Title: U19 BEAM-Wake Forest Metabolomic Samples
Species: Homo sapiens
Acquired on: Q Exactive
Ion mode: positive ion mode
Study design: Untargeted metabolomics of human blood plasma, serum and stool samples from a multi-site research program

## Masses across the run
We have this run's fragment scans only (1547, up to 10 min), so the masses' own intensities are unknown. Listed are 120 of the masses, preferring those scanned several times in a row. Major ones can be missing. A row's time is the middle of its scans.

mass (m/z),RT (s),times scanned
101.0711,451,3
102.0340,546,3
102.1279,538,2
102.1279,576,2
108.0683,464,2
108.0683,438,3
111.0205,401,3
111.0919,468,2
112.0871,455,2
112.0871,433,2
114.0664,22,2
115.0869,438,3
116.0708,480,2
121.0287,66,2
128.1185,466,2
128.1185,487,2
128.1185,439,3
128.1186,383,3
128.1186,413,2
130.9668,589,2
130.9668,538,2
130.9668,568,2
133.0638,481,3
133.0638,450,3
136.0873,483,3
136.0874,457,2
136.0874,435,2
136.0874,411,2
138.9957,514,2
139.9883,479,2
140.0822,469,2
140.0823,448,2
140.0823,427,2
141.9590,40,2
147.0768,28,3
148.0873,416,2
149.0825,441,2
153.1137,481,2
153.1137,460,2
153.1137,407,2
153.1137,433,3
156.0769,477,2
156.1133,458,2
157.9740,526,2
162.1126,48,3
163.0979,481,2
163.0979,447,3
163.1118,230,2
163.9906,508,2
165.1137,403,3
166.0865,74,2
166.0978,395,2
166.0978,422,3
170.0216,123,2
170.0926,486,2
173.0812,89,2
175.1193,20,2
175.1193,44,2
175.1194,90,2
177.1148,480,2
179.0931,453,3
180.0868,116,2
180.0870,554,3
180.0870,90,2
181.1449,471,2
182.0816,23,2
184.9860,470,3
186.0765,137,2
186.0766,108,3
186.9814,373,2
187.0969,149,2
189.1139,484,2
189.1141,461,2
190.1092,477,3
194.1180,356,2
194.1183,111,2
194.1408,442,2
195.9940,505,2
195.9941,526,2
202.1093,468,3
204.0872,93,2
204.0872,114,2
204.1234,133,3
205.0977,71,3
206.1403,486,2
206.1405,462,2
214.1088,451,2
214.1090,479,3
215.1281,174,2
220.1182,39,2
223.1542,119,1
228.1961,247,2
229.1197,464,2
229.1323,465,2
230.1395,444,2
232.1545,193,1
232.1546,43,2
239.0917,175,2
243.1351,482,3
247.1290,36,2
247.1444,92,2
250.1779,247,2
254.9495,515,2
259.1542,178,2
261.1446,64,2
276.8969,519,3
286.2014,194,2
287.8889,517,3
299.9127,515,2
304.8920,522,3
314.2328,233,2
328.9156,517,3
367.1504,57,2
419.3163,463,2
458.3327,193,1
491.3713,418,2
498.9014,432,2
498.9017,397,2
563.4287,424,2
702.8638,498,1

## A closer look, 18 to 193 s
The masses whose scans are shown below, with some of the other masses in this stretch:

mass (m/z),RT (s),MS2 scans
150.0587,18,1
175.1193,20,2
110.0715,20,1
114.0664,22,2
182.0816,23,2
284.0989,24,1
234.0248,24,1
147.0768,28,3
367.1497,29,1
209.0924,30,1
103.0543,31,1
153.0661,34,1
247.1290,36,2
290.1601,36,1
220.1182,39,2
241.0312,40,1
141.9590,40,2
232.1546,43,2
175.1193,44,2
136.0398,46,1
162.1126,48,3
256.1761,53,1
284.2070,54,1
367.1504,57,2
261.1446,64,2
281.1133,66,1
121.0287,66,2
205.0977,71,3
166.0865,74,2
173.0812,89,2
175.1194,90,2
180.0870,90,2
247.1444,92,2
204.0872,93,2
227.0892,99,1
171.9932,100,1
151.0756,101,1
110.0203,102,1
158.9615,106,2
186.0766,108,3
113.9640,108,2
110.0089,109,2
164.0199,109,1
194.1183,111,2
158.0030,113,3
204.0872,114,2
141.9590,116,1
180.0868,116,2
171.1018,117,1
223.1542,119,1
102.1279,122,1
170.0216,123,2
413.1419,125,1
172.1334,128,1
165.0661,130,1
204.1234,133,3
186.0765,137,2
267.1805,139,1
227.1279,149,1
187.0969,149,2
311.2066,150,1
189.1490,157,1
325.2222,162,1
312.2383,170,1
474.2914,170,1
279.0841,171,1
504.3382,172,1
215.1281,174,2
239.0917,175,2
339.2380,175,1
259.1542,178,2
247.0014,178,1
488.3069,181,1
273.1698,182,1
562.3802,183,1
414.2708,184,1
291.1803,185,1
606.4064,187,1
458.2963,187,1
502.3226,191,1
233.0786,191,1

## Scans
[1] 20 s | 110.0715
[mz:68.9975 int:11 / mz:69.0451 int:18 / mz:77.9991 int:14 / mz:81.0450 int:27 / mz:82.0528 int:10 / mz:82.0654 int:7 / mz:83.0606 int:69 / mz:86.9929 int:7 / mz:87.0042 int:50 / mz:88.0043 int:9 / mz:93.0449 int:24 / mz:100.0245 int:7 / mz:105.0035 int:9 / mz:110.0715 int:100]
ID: Ion C5H8N3+, likely [M+H]+ of C5H7N3; structure open.
Peaks:
- 110.0715: precursor
- 93.0449: C5H5N2+
- 83.0606: C4H7N2+
- 81.0450: C4H5N2+
- 69.0451: C3H5N2+
Candidates for C5H7N3 [M+H]+, with the chance of each:
- 0.10 3,4-diaminopyridine, N=c1cc[nH]cc1N
- 0.04 3-methylpyrazin-2-amine, Cc1nccnc1N
- 0.86 something else

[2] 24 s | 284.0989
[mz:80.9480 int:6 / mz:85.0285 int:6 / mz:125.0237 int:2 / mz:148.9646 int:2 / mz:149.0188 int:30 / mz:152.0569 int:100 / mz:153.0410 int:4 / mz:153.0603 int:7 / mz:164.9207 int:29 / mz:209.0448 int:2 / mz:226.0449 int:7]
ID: Tentatively Guanosine, Nc1nc2c(ncn2C2OC(CO)C(O)C2O)c(=O)[nH]1 or a related isomer (C10H13N5O5, [M+H]+). Class: Purine nucleosides.
Peaks:
- 152.0569: C5H6N5O+
- 149.0188: C3H5N2O5+
- 85.0285: C4H5O2+
Candidates for C10H13N5O5 [M+H]+, with the chance of each:
- 0.49 Guanosine, Nc1nc2c(ncn2C2OC(CO)C(O)C2O)c(=O)[nH]1
- 0.09 Crotonoside, Nc1nc(O)nc2c1ncn2C1OC(CO)C(O)C1O
- 0.42 something else

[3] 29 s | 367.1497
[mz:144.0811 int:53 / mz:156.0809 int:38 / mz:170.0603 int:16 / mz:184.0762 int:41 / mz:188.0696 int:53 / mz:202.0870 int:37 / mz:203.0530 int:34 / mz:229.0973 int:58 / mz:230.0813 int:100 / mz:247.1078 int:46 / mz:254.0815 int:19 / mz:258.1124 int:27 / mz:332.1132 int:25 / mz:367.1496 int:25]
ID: Ranked ion formulas (unconfirmed): C17H23N2O7+ 0.47. Precursor loses H2O + NH3 to 332.1132. Small ions: 156.0809 C11H10N+, 144.0811 C10H10N+.

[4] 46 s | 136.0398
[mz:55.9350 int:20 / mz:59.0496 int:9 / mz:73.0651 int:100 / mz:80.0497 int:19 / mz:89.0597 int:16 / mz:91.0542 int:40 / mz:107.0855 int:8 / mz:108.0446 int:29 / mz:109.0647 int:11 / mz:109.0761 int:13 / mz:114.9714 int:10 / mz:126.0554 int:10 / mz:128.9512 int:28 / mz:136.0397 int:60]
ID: Ion formula C7H6NO2+; adduct and structure open. Some main peaks are unassigned, so the spectrum may be mixed.

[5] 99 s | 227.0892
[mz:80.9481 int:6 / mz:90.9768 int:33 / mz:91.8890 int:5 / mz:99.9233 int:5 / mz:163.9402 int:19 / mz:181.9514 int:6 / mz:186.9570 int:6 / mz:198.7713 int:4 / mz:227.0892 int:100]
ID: Reads as inorganic or metal-containing ion. A better scan would help confirm this.

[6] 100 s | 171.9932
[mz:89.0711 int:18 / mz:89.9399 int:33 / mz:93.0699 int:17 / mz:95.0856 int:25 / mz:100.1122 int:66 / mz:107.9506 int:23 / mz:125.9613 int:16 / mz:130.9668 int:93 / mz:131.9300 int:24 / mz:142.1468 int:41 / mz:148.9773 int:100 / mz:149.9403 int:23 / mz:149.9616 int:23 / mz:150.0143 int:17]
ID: Probably not a sample metabolite as such: iron adduct ion, FeC4H8N2O2+.

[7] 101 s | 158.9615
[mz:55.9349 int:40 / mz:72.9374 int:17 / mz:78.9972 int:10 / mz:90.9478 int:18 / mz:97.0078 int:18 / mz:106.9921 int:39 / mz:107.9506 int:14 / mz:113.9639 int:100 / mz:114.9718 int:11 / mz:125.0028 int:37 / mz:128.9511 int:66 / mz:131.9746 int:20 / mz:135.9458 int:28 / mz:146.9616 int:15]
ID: Reads as salt cluster ion.

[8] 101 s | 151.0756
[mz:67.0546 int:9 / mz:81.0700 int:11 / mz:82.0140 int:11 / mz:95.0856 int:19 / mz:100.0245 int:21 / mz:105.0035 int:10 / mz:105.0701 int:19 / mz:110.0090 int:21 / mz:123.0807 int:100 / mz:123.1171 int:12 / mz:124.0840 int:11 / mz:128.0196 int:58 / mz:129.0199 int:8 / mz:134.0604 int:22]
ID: Ion formula C9H11O2+; adduct and structure open. Some main peaks are unassigned, so the spectrum may be mixed.

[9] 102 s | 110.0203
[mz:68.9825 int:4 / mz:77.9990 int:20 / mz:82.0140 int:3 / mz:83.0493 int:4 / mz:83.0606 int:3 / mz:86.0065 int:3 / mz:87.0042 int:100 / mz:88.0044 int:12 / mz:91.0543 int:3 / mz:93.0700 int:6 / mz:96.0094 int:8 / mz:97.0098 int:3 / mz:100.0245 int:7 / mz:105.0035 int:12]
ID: Reads as inorganic or metal-containing ion.

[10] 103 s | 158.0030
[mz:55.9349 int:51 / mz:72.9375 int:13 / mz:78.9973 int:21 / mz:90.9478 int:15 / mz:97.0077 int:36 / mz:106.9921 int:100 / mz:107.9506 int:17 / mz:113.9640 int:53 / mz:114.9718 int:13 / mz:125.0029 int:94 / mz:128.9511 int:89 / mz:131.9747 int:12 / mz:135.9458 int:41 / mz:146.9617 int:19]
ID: Probably not a sample metabolite as such: iron adduct ion, FeC5H10O2+. A better scan would help confirm this.

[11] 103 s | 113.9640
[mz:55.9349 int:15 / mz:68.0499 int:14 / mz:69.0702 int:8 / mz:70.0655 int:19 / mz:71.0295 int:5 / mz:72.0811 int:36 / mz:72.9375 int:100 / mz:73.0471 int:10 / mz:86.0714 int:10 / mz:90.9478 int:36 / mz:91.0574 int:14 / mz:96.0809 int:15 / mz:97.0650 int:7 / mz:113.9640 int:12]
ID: Probably not a sample metabolite as such: iron adduct ion, FeC2H4NO+.

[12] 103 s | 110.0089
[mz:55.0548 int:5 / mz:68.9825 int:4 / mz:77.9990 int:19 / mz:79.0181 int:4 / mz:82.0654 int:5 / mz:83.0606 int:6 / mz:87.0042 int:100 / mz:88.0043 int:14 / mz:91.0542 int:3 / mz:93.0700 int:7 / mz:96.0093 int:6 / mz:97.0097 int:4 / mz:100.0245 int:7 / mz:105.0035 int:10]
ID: Probably not a sample metabolite as such: magnesium adduct ion, MgC3H4NO2+. A better scan would help confirm this.

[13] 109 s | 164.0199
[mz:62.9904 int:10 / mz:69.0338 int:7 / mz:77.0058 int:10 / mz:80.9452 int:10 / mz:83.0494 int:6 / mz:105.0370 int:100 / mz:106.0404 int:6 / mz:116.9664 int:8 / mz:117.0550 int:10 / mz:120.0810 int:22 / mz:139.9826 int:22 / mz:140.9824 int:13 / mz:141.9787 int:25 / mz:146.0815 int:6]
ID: Ion formula probably C5H10NOS2+.
Peaks:
- 105.0370: C4H9OS+
- 83.0494: C5H7O+
- 77.0058: C2H5OS+
- 69.0338: C4H5O+
- 62.9904: CH3OS+

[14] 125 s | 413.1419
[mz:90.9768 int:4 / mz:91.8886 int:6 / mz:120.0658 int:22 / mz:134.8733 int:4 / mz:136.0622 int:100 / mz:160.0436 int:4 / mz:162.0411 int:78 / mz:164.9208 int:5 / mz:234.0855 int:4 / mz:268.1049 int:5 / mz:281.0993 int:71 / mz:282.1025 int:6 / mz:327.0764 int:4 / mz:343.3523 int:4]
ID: [M+H]+ of C15H20N6O8, probably N6-Threonylcarbamoyladenosine, CC(O)C(NC(=O)Nc1ncnc2c1ncn2C1OC(CO)C(O)C1O)C(=O)O.
Peaks:
- 281.0993: C10H13N6O4+ (*n1cnc2c(NC(=O)NC(C(=O)O)C(C)O)ncnc21)
- 268.1049: C10H14N5O4+ (*Nc1ncnc2c1ncn2C1OC(CO)C(O)C1O)
- 162.0411: C6H4N5O+
- 136.0622: C5H6N5+ protonated adenine
- 120.0658: C4H10NO3+ (*NC(C(=O)O)C(C)O)
Candidates for C15H20N6O8 [M+H]+, with the chance of each:
- 0.74 N6-Threonylcarbamoyladenosine, CC(O)C(NC(=O)Nc1ncnc2c1ncn2C1OC(CO)C(O)C1O)C(=O)O
- 0.26 something else

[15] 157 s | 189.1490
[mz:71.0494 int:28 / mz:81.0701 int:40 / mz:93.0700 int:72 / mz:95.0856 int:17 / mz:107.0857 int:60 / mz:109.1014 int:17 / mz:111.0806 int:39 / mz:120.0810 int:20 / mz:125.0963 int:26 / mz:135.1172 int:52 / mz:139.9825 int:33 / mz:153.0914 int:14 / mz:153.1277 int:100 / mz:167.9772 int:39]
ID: Ranked ion formulas (unconfirmed): C10H21O3+ 0.47. Precursor loses 2 H2O to 153.1277, 3 H2O to 135.1172. Small ions: 71.0494 C4H7O+.

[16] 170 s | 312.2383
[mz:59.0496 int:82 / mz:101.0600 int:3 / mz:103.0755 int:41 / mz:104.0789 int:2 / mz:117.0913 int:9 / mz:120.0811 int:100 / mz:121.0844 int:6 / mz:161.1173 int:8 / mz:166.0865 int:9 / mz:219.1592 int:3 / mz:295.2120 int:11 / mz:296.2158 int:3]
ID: Ion formula C14H34NO6+; adduct and structure open. Class: Organooxygen compounds.
Peaks:
- 295.2120: C14H31O6+
- 161.1173: C8H17O3+
- 117.0913: C6H13O2+
- 103.0755: C5H11O2+
- 59.0496: C3H7O+

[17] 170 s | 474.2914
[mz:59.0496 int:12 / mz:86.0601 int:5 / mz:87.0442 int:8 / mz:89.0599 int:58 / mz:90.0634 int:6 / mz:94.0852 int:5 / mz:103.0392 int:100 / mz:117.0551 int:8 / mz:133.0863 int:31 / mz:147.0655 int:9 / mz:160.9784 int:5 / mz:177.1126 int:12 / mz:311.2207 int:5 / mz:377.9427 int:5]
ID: Ion C20H44NO11+, likely [M+NH4]+ of C20H40O11; structure open.
Peaks:
- 177.1126: C8H17O4+
- 147.0655: C6H11O4+
- 133.0863: C6H13O3+
- 117.0551: C5H9O3+
- 103.0392: C4H7O3+
- 89.0599: C4H9O2+
- 87.0442: C4H7O2+
- 59.0496: C3H7O+
Candidates for C20H40O11 [M+NH4]+, with the chance of each:
- 0.16 COCCOCCOCCOCCOCCOCCOCCOCCOCC(=O)OC
- 0.06 CCOC(=O)COCCOCCOCCOCCOCCOCCOCCOCCO (in silico)
- 0.03 COC(=O)CCOCCOCCOCCOCCOCCOCCOCCOCCO
- 0.75 something else

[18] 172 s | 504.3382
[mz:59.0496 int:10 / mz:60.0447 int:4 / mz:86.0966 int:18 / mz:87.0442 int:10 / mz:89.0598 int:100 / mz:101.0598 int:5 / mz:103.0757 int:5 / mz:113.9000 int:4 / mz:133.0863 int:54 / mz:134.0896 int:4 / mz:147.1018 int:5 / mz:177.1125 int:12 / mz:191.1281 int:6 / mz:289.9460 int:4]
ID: Ion C22H50NO11+, likely [M+NH4]+ of C22H46O11; structure open.
Peaks:
- 191.1281: C9H19O4+
- 177.1125: C8H17O4+
- 147.1018: C7H15O3+
- 133.0863: C6H13O3+
- 103.0757: C5H11O2+
- 101.0598: C5H9O2+
- 89.0598: C4H9O2+
- 87.0442: C4H7O2+
- 59.0496: C3H7O+
Candidates for C22H46O11 [M+NH4]+, with the chance of each:
- 0.08 CC(O)COC(C)COCCOCCOCCOCCOCCOCCOCCOCCO (in silico)
- 0.08 COCCOCCOCCOCCOCCOCCOCCOCCOCCOCCOC
- 0.03 COCCOCCOCCOCCOCCOCCOCCOCCOCCOCCCO
- 0.81 something else

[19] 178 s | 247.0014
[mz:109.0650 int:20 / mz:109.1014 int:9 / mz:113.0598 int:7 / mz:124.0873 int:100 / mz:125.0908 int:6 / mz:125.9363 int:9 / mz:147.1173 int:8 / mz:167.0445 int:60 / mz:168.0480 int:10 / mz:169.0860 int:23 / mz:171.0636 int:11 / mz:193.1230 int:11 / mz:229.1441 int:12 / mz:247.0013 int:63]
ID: Precursor loses SO3 to 167.0445.

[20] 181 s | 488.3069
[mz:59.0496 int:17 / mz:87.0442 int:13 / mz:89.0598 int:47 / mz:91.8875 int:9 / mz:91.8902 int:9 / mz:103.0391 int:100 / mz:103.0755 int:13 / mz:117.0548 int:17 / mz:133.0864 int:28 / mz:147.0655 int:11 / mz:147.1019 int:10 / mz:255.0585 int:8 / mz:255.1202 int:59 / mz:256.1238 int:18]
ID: Ion C21H46NO11+, likely [M+NH4]+ of C21H42O11; structure open.
Peaks:
- 147.1019: C7H15O3+
- 147.0655: C6H11O4+
- 133.0864: C6H13O3+
- 117.0548: C5H9O3+
- 103.0755: C5H11O2+
- 103.0391: C4H7O3+
- 89.0598: C4H9O2+
- 87.0442: C4H7O2+
- 59.0496: C3H7O+
Candidates for C21H42O11 [M+NH4]+, with the chance of each:
- 0.10 CCOC(=O)COCCOCCOCCOCCOCCOCCOCCOCCOC
- 0.05 CCOCCOCCOCCOCCOCCOCCOCCOCCOCC(=O)OC
- 0.04 CC(C)(C)OC(=O)COCCOCCOCCOCCOCCOCCOCCOCO (in silico)
- 0.81 something else

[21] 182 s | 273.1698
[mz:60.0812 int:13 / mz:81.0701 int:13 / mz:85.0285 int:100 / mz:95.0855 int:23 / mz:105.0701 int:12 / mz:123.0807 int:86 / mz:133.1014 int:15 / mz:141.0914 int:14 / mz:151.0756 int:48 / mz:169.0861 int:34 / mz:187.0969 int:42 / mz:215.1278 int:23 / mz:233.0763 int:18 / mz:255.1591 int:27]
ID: Ion formula C14H25O5+; adduct and structure open.
Peaks:
- 255.1591: C14H23O4+
- 215.1278: C11H19O4+
- 187.0969: C9H15O4+
- 169.0861: C9H13O3+
- 141.0914: C8H13O2+
- 133.1014: C10H13+
- 123.0807: C8H11O+
- 105.0701: C8H9+
- 95.0855: C7H11+
- 85.0285: C4H5O2+
- 81.0701: C6H9+

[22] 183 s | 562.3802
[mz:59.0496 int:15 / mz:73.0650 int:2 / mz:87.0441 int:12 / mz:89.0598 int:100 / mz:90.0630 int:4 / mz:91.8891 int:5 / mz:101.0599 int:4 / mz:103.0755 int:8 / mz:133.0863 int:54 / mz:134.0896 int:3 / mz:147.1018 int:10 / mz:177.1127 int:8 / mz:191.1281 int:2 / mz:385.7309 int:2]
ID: Ion C25H56NO12+, likely [M+NH4]+ of C25H52O12; structure open. Class: Organooxygen compounds.
Peaks:
- 177.1127: C8H17O4+
- 147.1018: C7H15O3+
- 133.0863: C6H13O3+
- 103.0755: C5H11O2+
- 101.0599: C5H9O2+
- 89.0598: C4H9O2+
- 87.0441: C4H7O2+
- 59.0496: C3H7O+
Candidates for C25H52O12 [M+NH4]+, with the chance of each:
- 0.06 CC(C)OCCOCCOCCOCCOCCOCCOCCOCCOCCOCCOCCO
- 0.05 CCOCCOCCOCCOCCOCCOCCOCCOCCOCCOCCOCCOC
- 0.04 CC(COCCOCCOCCOCCOCCO)OCC(C)OCC(C)OCCOCCOCCO (in silico)
- 0.85 something else

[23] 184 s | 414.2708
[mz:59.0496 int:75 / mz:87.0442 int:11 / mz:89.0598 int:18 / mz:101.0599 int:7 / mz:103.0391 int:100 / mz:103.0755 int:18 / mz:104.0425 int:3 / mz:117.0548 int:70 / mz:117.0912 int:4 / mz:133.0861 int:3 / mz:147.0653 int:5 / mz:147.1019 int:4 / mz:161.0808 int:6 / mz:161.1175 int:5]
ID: Ion C18H40NO9+, likely [M+NH4]+ of C18H36O9; structure open. Class: Carboxylic acids and derivatives.
Peaks:
- 161.1175: C8H17O3+
- 161.0808: C7H13O4+
- 147.1019: C7H15O3+
- 147.0653: C6H11O4+
- 117.0548: C5H9O3+
- 103.0755: C5H11O2+
- 103.0391: C4H7O3+
- 101.0599: C5H9O2+
- 89.0598: C4H9O2+
- 87.0442: C4H7O2+
- 59.0496: C3H7O+
Candidates for C18H36O9 [M+NH4]+, with the chance of each:
- 0.24 COC(=O)COCCOCCOCCOCCOCCOCCOC(C)C
- 0.03 COCCOCCOCCOCCOCCOCCOCC(=O)OC(C)C (in silico)
- 0.73 something else

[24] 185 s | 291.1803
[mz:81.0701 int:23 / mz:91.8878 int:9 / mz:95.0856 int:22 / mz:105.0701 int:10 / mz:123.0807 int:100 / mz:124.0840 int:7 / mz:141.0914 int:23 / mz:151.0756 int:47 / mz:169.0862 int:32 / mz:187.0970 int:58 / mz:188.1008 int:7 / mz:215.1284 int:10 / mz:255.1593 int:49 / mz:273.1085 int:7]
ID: Ion C14H27O6+, likely [M+H]+ of C14H26O6; structure open.
Peaks:
- 255.1593: C14H23O4+
- 215.1284: C11H19O4+
- 187.0970: C9H15O4+
- 151.0756: C9H11O2+
- 141.0914: C8H13O2+
- 123.0807: C8H11O+
- 105.0701: C8H9+
- 95.0856: C7H11+
- 81.0701: C6H9+

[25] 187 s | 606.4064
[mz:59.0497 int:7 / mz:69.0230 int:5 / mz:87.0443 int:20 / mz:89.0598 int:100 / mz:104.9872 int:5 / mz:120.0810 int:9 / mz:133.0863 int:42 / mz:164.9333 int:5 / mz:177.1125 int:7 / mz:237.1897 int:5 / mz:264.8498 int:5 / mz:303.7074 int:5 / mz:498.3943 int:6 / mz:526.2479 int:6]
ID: Ion formula probably C27H60NO13+. This spectrum alone may not be enough to confirm it.
Peaks:
- 177.1125: C8H17O4+
- 133.0863: C6H13O3+
- 89.0598: C4H9O2+
- 87.0443: C4H7O2+
- 59.0497: C3H7O+

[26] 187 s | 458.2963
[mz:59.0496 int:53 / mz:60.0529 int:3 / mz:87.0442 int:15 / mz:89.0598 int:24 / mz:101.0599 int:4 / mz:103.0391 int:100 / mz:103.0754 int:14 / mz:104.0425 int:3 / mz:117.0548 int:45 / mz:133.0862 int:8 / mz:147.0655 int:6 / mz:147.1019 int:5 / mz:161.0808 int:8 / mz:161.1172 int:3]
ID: Ion C20H44NO10+, likely [M+NH4]+ of C20H40O10; structure open.
Peaks:
- 161.0808: C7H13O4+
- 147.1019: C7H15O3+
- 147.0655: C6H11O4+
- 133.0862: C6H13O3+
- 117.0548: C5H9O3+
- 103.0754: C5H11O2+
- 103.0391: C4H7O3+
- 101.0599: C5H9O2+
- 89.0598: C4H9O2+
- 87.0442: C4H7O2+
- 59.0496: C3H7O+
Candidates for C20H40O10 [M+NH4]+, with the chance of each:
- 0.18 COC(=O)COCCOCCOCCOCCOCCOCCOCCOC(C)C
- 0.03 CC(C)(C)OC(=O)COCCOCCOCCOCCOCCOCCOCCO
- 0.03 COCCOCCOCCOCCOCCOCCOCCOCC(=O)OC(C)C (in silico)
- 0.76 something else

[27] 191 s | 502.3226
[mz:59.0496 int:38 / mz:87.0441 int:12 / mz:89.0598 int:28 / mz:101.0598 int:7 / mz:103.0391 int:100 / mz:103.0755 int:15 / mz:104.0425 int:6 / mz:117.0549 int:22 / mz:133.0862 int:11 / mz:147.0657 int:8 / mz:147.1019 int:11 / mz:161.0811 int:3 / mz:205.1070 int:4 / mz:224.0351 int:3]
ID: Ion C22H48NO11+, likely [M+NH4]+ of C22H44O11; structure open.
Peaks:
- 205.1070: C9H17O5+
- 147.1019: C7H15O3+
- 147.0657: C6H11O4+
- 133.0862: C6H13O3+
- 117.0549: C5H9O3+
- 103.0755: C5H11O2+
- 103.0391: C4H7O3+
- 101.0598: C5H9O2+
- 89.0598: C4H9O2+
- 87.0441: C4H7O2+
- 59.0496: C3H7O+
Candidates for C22H44O11 [M+NH4]+, with the chance of each:
- 0.34 CC(C)(C)OC(=O)COCCOCCOCCOCCOCCOCCOCCOCCO
- 0.06 COCCOCCOCCOCCOCCOCCOCCOCCOCC(=O)OC(C)C (in silico)
- 0.60 something else

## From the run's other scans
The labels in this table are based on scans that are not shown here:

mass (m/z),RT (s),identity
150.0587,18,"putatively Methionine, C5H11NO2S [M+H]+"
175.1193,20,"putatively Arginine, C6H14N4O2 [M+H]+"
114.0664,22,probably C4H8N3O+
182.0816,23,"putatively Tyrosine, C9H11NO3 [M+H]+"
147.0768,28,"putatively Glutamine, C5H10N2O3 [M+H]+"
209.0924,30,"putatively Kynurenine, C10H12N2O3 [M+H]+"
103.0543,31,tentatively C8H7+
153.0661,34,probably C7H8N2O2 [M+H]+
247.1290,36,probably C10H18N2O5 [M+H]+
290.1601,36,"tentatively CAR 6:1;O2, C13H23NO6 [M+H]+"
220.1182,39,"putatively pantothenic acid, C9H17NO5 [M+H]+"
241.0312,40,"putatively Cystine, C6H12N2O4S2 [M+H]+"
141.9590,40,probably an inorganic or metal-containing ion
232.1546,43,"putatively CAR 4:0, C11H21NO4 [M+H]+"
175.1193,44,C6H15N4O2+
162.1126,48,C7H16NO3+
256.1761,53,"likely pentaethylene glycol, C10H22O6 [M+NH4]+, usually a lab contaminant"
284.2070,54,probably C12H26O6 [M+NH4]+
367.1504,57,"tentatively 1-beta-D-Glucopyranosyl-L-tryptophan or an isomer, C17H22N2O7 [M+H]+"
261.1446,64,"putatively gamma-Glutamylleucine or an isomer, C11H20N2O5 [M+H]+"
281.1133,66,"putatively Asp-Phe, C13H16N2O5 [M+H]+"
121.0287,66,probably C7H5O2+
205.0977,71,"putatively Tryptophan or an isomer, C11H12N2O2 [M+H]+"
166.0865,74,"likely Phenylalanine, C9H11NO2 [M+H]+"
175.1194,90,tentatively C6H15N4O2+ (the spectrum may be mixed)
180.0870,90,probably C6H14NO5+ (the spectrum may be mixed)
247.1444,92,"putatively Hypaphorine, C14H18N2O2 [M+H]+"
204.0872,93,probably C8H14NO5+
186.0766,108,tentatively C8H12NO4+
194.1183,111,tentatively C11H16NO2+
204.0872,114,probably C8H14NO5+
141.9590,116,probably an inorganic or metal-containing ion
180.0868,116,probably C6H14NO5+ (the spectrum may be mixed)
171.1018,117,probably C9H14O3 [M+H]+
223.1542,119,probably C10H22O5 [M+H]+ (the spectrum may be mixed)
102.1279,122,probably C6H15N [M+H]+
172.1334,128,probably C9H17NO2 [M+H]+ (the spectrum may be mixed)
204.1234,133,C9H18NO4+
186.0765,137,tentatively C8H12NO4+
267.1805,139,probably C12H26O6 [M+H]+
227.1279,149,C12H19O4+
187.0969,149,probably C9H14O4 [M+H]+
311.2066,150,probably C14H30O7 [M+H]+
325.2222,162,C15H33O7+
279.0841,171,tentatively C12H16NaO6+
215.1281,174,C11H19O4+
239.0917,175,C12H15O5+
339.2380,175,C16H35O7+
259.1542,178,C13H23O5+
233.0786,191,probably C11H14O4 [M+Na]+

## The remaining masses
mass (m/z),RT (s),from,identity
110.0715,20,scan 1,probably C5H7N3 [M+H]+
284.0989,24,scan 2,"tentatively Guanosine or an isomer, C10H13N5O5 [M+H]+"
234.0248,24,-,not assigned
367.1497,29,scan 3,not assigned
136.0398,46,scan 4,probably C7H6NO2+ (the spectrum may be mixed)
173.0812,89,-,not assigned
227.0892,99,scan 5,probably an inorganic or metal-containing ion
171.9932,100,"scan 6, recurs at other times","probably an iron adduct ion (perhaps background, or a peak's tail)"
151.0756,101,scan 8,probably C9H11O2+ (the spectrum may be mixed)
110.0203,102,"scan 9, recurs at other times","probably an inorganic or metal-containing ion (perhaps background, or a peak's tail)"
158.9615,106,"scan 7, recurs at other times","probably a salt cluster ion (perhaps background, or a peak's tail)"
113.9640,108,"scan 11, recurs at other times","probably an iron adduct ion (perhaps background, or a peak's tail)"
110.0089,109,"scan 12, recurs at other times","probably a magnesium adduct ion (perhaps background, or a peak's tail)"
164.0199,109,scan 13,tentatively C5H10NOS2+
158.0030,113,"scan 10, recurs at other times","probably an iron adduct ion (perhaps background, or a peak's tail)"
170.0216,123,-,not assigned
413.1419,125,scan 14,"likely N6-Threonylcarbamoyladenosine, C15H20N6O8 [M+H]+"
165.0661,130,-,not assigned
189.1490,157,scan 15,not assigned
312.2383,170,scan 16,"C14H34NO6+, in a PEG-type series, so probably a contaminant"
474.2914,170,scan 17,probably C20H40O11 [M+NH4]+
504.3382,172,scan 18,probably C22H46O11 [M+NH4]+
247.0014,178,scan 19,not assigned
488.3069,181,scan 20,probably C21H42O11 [M+NH4]+
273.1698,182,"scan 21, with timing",probably [M+H-H2O]+ of the molecule that gives 291.1803 (C14H26O6)
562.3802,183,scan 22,"probably C25H52O12 [M+NH4]+, in a PEG-type series, so probably a contaminant"
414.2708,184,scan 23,probably C18H36O9 [M+NH4]+
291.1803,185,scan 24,probably C14H26O6 [M+H]+
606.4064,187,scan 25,"tentatively C27H60NO13+, in a PEG-type series, so probably a contaminant"
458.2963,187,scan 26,probably C20H40O10 [M+NH4]+
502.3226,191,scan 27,probably C22H44O11 [M+NH4]+

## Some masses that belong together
- At 185 s, 2 masses probably come from one molecule, C14H26O6: 291.1803 [M+H]+ and 273.1698 [M+H-H2O]+.